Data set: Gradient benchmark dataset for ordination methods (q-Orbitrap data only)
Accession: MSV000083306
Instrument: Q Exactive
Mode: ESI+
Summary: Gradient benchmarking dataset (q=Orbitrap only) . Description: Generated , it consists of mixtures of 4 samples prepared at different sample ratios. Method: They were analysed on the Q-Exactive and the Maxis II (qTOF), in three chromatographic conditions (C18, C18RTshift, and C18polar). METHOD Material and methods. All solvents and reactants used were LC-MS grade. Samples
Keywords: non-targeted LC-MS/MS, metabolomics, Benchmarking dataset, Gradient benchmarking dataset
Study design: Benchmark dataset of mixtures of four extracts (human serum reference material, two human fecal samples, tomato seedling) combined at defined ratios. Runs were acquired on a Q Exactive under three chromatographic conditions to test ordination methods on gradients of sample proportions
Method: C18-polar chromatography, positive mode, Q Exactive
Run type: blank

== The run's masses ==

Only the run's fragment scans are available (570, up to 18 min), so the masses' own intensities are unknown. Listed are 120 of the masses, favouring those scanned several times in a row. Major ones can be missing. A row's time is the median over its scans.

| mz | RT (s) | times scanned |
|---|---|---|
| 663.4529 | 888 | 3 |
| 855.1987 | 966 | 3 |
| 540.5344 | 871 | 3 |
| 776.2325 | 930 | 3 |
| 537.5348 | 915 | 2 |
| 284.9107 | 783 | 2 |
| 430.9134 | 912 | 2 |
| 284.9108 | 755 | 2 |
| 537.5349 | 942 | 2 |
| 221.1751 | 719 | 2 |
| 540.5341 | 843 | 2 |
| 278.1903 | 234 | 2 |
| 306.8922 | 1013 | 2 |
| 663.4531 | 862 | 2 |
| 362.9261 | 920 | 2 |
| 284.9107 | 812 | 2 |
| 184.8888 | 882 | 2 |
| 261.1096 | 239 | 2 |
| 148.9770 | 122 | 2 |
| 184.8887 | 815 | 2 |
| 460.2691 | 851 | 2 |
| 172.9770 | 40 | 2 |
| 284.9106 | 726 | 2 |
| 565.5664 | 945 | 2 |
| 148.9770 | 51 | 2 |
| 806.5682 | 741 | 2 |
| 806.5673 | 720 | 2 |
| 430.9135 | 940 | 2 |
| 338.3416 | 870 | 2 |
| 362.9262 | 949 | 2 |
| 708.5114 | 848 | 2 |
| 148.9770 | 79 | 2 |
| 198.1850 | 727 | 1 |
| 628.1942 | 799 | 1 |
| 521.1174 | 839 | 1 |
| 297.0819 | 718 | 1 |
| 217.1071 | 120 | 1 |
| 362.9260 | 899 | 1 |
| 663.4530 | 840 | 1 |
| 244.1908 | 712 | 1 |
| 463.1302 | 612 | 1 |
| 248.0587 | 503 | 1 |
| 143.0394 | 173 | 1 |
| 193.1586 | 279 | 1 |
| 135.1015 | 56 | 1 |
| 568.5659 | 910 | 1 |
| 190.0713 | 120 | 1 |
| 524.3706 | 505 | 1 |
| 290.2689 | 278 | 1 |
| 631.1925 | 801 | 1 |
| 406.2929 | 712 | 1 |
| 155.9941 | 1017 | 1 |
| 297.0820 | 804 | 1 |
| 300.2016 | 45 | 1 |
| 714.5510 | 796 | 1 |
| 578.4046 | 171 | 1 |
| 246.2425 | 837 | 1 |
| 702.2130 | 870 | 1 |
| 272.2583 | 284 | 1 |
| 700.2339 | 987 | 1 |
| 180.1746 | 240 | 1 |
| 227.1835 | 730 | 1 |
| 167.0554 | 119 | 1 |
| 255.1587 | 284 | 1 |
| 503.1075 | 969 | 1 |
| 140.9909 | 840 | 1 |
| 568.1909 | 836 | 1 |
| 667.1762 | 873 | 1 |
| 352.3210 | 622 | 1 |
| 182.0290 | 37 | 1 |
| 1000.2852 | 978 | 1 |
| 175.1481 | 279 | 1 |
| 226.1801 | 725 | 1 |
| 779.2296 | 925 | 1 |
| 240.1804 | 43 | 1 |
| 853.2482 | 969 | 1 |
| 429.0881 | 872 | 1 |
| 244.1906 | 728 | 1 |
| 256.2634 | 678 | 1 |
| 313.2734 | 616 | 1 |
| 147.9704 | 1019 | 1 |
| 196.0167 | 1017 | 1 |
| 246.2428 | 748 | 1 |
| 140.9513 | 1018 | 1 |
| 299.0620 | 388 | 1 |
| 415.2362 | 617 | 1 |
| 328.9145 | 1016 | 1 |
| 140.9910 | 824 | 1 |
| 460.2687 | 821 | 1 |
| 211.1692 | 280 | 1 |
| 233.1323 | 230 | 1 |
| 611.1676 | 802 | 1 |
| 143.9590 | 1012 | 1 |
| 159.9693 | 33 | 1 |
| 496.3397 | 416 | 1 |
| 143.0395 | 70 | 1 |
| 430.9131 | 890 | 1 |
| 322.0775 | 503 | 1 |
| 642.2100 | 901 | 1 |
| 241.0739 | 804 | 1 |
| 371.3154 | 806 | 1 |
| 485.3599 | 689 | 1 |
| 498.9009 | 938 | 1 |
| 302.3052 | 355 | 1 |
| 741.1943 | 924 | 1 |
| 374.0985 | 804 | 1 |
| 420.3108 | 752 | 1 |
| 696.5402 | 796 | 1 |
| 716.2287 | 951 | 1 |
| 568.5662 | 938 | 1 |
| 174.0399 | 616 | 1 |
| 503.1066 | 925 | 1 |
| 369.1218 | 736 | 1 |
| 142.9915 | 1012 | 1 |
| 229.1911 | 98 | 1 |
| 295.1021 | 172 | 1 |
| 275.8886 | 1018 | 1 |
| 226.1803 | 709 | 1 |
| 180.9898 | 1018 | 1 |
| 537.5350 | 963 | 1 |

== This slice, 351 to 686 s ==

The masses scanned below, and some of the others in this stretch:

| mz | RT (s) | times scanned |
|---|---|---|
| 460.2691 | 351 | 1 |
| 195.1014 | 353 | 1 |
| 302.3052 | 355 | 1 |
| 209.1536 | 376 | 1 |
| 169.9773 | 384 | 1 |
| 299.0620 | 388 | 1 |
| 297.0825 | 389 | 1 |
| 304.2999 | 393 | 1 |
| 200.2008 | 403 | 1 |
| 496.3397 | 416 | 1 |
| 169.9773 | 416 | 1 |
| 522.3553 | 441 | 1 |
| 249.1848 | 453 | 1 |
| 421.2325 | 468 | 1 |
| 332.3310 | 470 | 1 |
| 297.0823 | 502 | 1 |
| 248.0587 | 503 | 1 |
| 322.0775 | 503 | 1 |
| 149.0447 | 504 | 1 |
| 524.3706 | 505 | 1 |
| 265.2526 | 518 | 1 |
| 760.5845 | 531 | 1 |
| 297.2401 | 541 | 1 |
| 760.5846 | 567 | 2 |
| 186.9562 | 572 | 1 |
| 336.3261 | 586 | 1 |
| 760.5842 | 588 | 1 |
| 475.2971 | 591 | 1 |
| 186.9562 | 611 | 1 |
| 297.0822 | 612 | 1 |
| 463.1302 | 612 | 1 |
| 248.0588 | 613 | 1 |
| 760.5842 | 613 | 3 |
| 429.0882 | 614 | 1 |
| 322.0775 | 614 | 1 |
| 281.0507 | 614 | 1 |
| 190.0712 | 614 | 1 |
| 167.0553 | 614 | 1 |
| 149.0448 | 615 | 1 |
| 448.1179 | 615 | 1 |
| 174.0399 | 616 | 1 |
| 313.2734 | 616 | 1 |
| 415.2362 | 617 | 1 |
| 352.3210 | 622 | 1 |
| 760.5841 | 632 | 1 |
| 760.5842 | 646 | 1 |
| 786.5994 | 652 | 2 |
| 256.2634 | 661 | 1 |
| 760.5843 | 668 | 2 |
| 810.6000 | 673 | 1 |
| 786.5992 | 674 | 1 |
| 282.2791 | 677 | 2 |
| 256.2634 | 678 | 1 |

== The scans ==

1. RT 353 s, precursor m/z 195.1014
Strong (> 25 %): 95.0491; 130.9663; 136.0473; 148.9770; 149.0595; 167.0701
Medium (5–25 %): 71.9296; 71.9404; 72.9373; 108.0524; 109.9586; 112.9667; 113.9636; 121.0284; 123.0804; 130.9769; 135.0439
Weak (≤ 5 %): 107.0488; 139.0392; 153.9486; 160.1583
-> Likely formula C11H14O3 ([M+H]+, ion C11H15O3+).
Structure candidates for C11H14O3 [M+H]+, most likely first:
  Butyl paraben, CCCCOC(=O)c1ccc(O)cc1, p=7%
  Ethyl 4-ethoxybenzoate, CCOC(=O)c1ccc(OCC)cc1, p=6%
  other, p=87%
Peaks:
  95.0491 C6H7O+
  121.0284 C7H5O2+ loss of C4H10O
  123.0804 C8H11O+ loss of C3H4O2
  135.0439 C8H7O2+ loss of C3H8O
  149.0595 C9H9O2+ loss of C2H6O
  167.0701 C9H11O3+ loss of C2H4

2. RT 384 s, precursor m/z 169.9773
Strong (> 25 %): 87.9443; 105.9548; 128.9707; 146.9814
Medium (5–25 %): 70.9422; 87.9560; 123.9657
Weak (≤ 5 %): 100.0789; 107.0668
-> Likely inorganic or metal-containing ion.

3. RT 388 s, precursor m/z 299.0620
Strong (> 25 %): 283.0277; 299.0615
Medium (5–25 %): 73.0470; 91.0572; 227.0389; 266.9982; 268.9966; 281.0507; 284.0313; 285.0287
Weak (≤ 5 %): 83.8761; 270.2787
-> Likely metal adduct ion.

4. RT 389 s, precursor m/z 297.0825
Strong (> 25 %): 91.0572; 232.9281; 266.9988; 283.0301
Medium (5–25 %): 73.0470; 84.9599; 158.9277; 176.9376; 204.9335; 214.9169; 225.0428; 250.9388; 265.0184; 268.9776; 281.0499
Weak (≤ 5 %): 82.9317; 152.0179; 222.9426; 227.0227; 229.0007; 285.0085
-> Likely iron adduct ion: FeC10H25O4S+.

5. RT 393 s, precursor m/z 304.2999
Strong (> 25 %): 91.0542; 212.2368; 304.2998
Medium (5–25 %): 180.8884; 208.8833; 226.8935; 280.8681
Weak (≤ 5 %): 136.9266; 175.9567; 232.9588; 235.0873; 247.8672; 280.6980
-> Benzododecinium, CCCCCCCCCCCC[N+](C)(C)Cc1ccccc1 or a close isomer (C21H38N, [M]+). Class: Benzene and substituted derivatives.
Peaks:
  91.0542 C7H7+
  212.2368 C14H30N+ loss of C7H8
  304.2998 precursor

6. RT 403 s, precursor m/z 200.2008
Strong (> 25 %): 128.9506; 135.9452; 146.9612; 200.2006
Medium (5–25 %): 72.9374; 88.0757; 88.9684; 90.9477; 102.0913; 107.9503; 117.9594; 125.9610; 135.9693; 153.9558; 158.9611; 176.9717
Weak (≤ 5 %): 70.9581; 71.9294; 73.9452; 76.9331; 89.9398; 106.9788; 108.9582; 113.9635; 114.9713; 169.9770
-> Tentative composition C12H26NO+. Some main peaks are unassigned, so the spectrum may be mixed.

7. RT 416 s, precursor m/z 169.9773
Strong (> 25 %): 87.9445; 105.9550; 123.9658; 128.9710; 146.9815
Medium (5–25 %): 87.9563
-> Likely inorganic or metal-containing ion.

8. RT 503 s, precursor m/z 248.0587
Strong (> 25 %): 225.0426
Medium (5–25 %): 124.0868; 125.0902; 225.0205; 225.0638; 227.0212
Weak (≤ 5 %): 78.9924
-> Likely siloxane background ion.

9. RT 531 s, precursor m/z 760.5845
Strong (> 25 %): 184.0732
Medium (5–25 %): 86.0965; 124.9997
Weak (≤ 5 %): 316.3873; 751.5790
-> PC 34:1, C42H82NO8P, [M+H]+; phosphatidylcholine by its class-specific fragments.
Peaks:
  86.0965 C5H12N+
  124.9997 C2H6O4P+
  184.0732 C5H15NO4P+

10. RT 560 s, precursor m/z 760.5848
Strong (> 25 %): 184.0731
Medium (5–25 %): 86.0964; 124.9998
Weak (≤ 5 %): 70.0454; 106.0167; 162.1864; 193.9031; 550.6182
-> phosphatidylcholine; PC 34:1; C42H82NO8P; [M+H]+.
Peaks:
  86.0964 C5H12N+
  124.9998 C2H6O4P+
  184.0731 C5H15NO4P+

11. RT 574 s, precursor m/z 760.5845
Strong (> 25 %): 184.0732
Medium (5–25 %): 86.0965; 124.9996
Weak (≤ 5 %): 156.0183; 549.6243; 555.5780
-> phosphatidylcholine; PC 34:1; C42H82NO8P; [M+H]+.
Peaks:
  86.0965 C5H12N+
  124.9996 C2H6O4P+
  184.0732 C5H15NO4P+

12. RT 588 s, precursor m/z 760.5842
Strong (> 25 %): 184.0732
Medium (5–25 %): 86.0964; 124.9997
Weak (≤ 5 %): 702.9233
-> Level 3: PC 34:1 | C42H82NO8P | [M+H]+.
Peaks:
  86.0964 C5H12N+
  124.9997 C2H6O4P+
  184.0732 C5H15NO4P+

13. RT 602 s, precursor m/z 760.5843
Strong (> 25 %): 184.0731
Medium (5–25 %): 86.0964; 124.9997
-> Level 3: PC 34:1 | C42H82NO8P | [M+H]+.
Peaks:
  86.0964 C5H12N+
  124.9997 C2H6O4P+
  184.0731 C5H15NO4P+

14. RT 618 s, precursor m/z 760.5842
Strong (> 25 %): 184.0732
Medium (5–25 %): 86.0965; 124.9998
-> [M+H]+ of PC 34:1, C42H82NO8P (rule-based lipid annotation).
Peaks:
  86.0965 C5H12N+
  124.9998 C2H6O4P+
  184.0732 C5H15NO4P+

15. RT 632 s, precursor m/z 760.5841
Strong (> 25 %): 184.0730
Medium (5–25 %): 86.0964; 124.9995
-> Level 3: PC 34:1 | C42H82NO8P | [M+H]+.
Peaks:
  86.0964 C5H12N+
  124.9995 C2H6O4P+
  184.0730 C5H15NO4P+

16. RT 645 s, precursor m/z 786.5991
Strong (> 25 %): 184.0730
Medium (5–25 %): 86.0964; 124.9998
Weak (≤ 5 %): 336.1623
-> Composition C44H85NO8P+; not identified further. Class: Glycerophospholipids.
Peaks:
  86.0964 C5H12N+
  124.9998 C2H6O4P+
  184.0730 C5H15NO4P+

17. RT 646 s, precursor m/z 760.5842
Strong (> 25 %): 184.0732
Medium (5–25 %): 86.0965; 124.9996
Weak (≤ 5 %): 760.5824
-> Lipid: PC 34:1 (C42H82NO8P, [M+H]+).
Peaks:
  86.0965 C5H12N+
  124.9996 C2H6O4P+
  184.0732 C5H15NO4P+
  760.5824 precursor

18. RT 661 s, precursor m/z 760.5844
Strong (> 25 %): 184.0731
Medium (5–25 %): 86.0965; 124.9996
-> Fragments are those of a phosphatidylcholine. Mass fits PC 34:1, C42H82NO8P, as [M+H]+.
Peaks:
  86.0965 C5H12N+
  124.9996 C2H6O4P+
  184.0731 C5H15NO4P+

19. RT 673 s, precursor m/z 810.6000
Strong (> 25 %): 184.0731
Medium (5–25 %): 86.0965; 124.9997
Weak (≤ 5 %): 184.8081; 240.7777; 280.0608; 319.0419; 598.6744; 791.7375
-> [M+H]+ of PC 38:4, C46H84NO8P (rule-based lipid annotation).
Peaks:
  86.0965 C5H12N+
  124.9997 C2H6O4P+
  184.0731 C5H15NO4P+

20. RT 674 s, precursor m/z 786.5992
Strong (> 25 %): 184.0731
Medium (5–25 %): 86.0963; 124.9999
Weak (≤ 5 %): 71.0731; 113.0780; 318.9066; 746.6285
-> Level 3: PC 36:2 | C44H84NO8P | [M+H]+. Only the total of carbons and double bonds is known.
Peaks:
  86.0963 C5H12N+
  124.9999 C2H6O4P+
  184.0731 C5H15NO4P+

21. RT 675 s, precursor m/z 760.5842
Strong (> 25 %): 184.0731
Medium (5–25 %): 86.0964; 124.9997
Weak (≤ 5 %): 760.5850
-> Fragments are those of a phosphatidylcholine. Mass fits PC 34:1, C42H82NO8P, as [M+H]+.
Peaks:
  86.0964 C5H12N+
  124.9997 C2H6O4P+
  184.0731 C5H15NO4P+
  760.5850 precursor

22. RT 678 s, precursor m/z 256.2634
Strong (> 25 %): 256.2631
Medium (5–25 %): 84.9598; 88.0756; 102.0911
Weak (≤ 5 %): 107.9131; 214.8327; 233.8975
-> Likely formula C16H33NO ([M+H]+, ion C16H34NO+).
Structure candidates for C16H33NO [M+H]+, most likely first:
  Palmitamide, CCCCCCCCCCCCCCCC(N)=O, p=36%
  N-tetradecylacetamide, CCCCCCCCCCCCCCNC(C)=O, p=8%
  N-(12-methyltridecyl)acetamide, CC(=O)NCCCCCCCCCCCC(C)C, p=5%
  other, p=51%
Peaks:
  88.0756 C4H10NO+
  102.0911 C5H12NO+
  256.2631 precursor

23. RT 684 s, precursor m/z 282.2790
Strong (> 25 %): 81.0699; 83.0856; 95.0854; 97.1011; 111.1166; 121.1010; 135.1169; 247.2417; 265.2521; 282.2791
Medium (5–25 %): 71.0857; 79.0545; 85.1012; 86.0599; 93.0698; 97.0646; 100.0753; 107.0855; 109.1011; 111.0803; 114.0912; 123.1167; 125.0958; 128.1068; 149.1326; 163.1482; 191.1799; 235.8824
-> A weak lead: FA 18:1 amide, C18H35NO, [M+H]+.
Peaks:
  71.0857 C5H11+
  79.0545 C6H7+
  81.0699 C6H9+
  83.0856 C6H11+
  85.1012 C6H13+
  86.0599 C4H8NO+
  93.0698 C7H9+
  95.0854 C7H11+
  97.0646 C6H9O+
  97.1011 C7H13+
  100.0753 C5H10NO+
  107.0855 C8H11+
  109.1011 C8H13+
  111.0803 C7H11O+
  111.1166 C8H15+
  114.0912 C6H12NO+
  121.1010 C9H13+
  123.1167 C9H15+
  125.0958 C8H13O+
  128.1068 C7H14NO+
  135.1169 C10H15+
  149.1326 C11H17+
  247.2417 C18H31+ loss of H2O + NH3
  265.2521 C18H33O+ loss of NH3
  282.2791 precursor

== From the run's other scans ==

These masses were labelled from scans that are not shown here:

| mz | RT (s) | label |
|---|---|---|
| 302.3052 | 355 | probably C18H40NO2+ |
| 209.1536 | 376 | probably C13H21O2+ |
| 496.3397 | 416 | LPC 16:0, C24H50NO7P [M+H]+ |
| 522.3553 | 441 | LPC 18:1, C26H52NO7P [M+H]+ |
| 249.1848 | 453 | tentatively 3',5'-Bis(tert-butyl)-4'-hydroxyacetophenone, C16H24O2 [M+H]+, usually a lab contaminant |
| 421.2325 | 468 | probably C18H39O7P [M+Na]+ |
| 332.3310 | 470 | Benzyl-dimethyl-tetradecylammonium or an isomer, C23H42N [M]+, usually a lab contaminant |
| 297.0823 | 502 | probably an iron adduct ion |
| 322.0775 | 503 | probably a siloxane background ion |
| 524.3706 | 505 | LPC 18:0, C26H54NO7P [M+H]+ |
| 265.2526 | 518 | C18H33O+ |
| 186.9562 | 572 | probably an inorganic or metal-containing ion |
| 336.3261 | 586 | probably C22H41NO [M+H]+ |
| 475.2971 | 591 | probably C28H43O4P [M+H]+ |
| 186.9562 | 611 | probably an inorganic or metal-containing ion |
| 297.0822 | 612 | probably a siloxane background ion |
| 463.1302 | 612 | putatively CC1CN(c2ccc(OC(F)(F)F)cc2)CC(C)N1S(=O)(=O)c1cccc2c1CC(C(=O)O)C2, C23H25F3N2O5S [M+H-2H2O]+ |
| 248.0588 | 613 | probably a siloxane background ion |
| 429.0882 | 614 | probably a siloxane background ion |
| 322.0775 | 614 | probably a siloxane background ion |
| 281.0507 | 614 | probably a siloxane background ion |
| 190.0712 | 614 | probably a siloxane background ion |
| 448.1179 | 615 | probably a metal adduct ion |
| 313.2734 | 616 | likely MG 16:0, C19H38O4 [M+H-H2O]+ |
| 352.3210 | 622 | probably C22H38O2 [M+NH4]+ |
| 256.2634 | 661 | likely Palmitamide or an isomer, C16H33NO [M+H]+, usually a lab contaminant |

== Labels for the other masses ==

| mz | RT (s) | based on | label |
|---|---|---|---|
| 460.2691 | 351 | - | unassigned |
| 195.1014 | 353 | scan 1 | probably C11H14O3 [M+H]+ |
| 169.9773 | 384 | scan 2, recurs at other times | probably an inorganic or metal-containing ion (perhaps background, or a peak's tail) |
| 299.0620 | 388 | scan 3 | probably a metal adduct ion |
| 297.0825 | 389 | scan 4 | probably an iron adduct ion |
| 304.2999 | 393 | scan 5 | Benzododecinium or an isomer, C21H38N [M]+, usually a lab contaminant |
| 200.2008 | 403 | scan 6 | tentatively C12H26NO+ (the spectrum may be mixed) |
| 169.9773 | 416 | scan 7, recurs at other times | probably an inorganic or metal-containing ion (perhaps background, or a peak's tail) |
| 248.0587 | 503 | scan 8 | probably a siloxane background ion |
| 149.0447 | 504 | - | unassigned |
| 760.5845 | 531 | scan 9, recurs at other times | PC 34:1, C42H82NO8P [M+H]+ (perhaps background, or a peak's tail) |
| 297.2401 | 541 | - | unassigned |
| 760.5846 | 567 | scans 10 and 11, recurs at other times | PC 34:1, C42H82NO8P [M+H]+ (perhaps background, or a peak's tail) |
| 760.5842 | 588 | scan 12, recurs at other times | PC 34:1, C42H82NO8P [M+H]+ (perhaps background, or a peak's tail) |
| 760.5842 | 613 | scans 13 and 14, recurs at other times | PC 34:1, C42H82NO8P [M+H]+ (perhaps background, or a peak's tail) |
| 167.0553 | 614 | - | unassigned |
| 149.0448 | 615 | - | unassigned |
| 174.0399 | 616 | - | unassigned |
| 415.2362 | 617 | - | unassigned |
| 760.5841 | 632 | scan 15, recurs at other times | PC 34:1, C42H82NO8P [M+H]+ (perhaps background, or a peak's tail) |
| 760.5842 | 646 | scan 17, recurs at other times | PC 34:1, C42H82NO8P [M+H]+ (perhaps background, or a peak's tail) |
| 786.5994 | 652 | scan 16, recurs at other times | C44H85NO8P+ (perhaps background, or a peak's tail) |
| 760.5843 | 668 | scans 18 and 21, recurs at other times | PC 34:1, C42H82NO8P [M+H]+ (perhaps background, or a peak's tail) |
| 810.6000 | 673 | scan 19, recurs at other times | PC 38:4, C46H84NO8P [M+H]+ (perhaps background, or a peak's tail) |
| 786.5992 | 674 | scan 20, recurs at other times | PC 36:2, C44H84NO8P [M+H]+ (perhaps background, or a peak's tail) |
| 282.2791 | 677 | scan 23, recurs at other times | tentatively FA 18:1 amide, C18H35NO [M+H]+, usually a lab contaminant (perhaps background, or a peak's tail) |
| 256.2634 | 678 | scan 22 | probably C16H33NO [M+H]+ |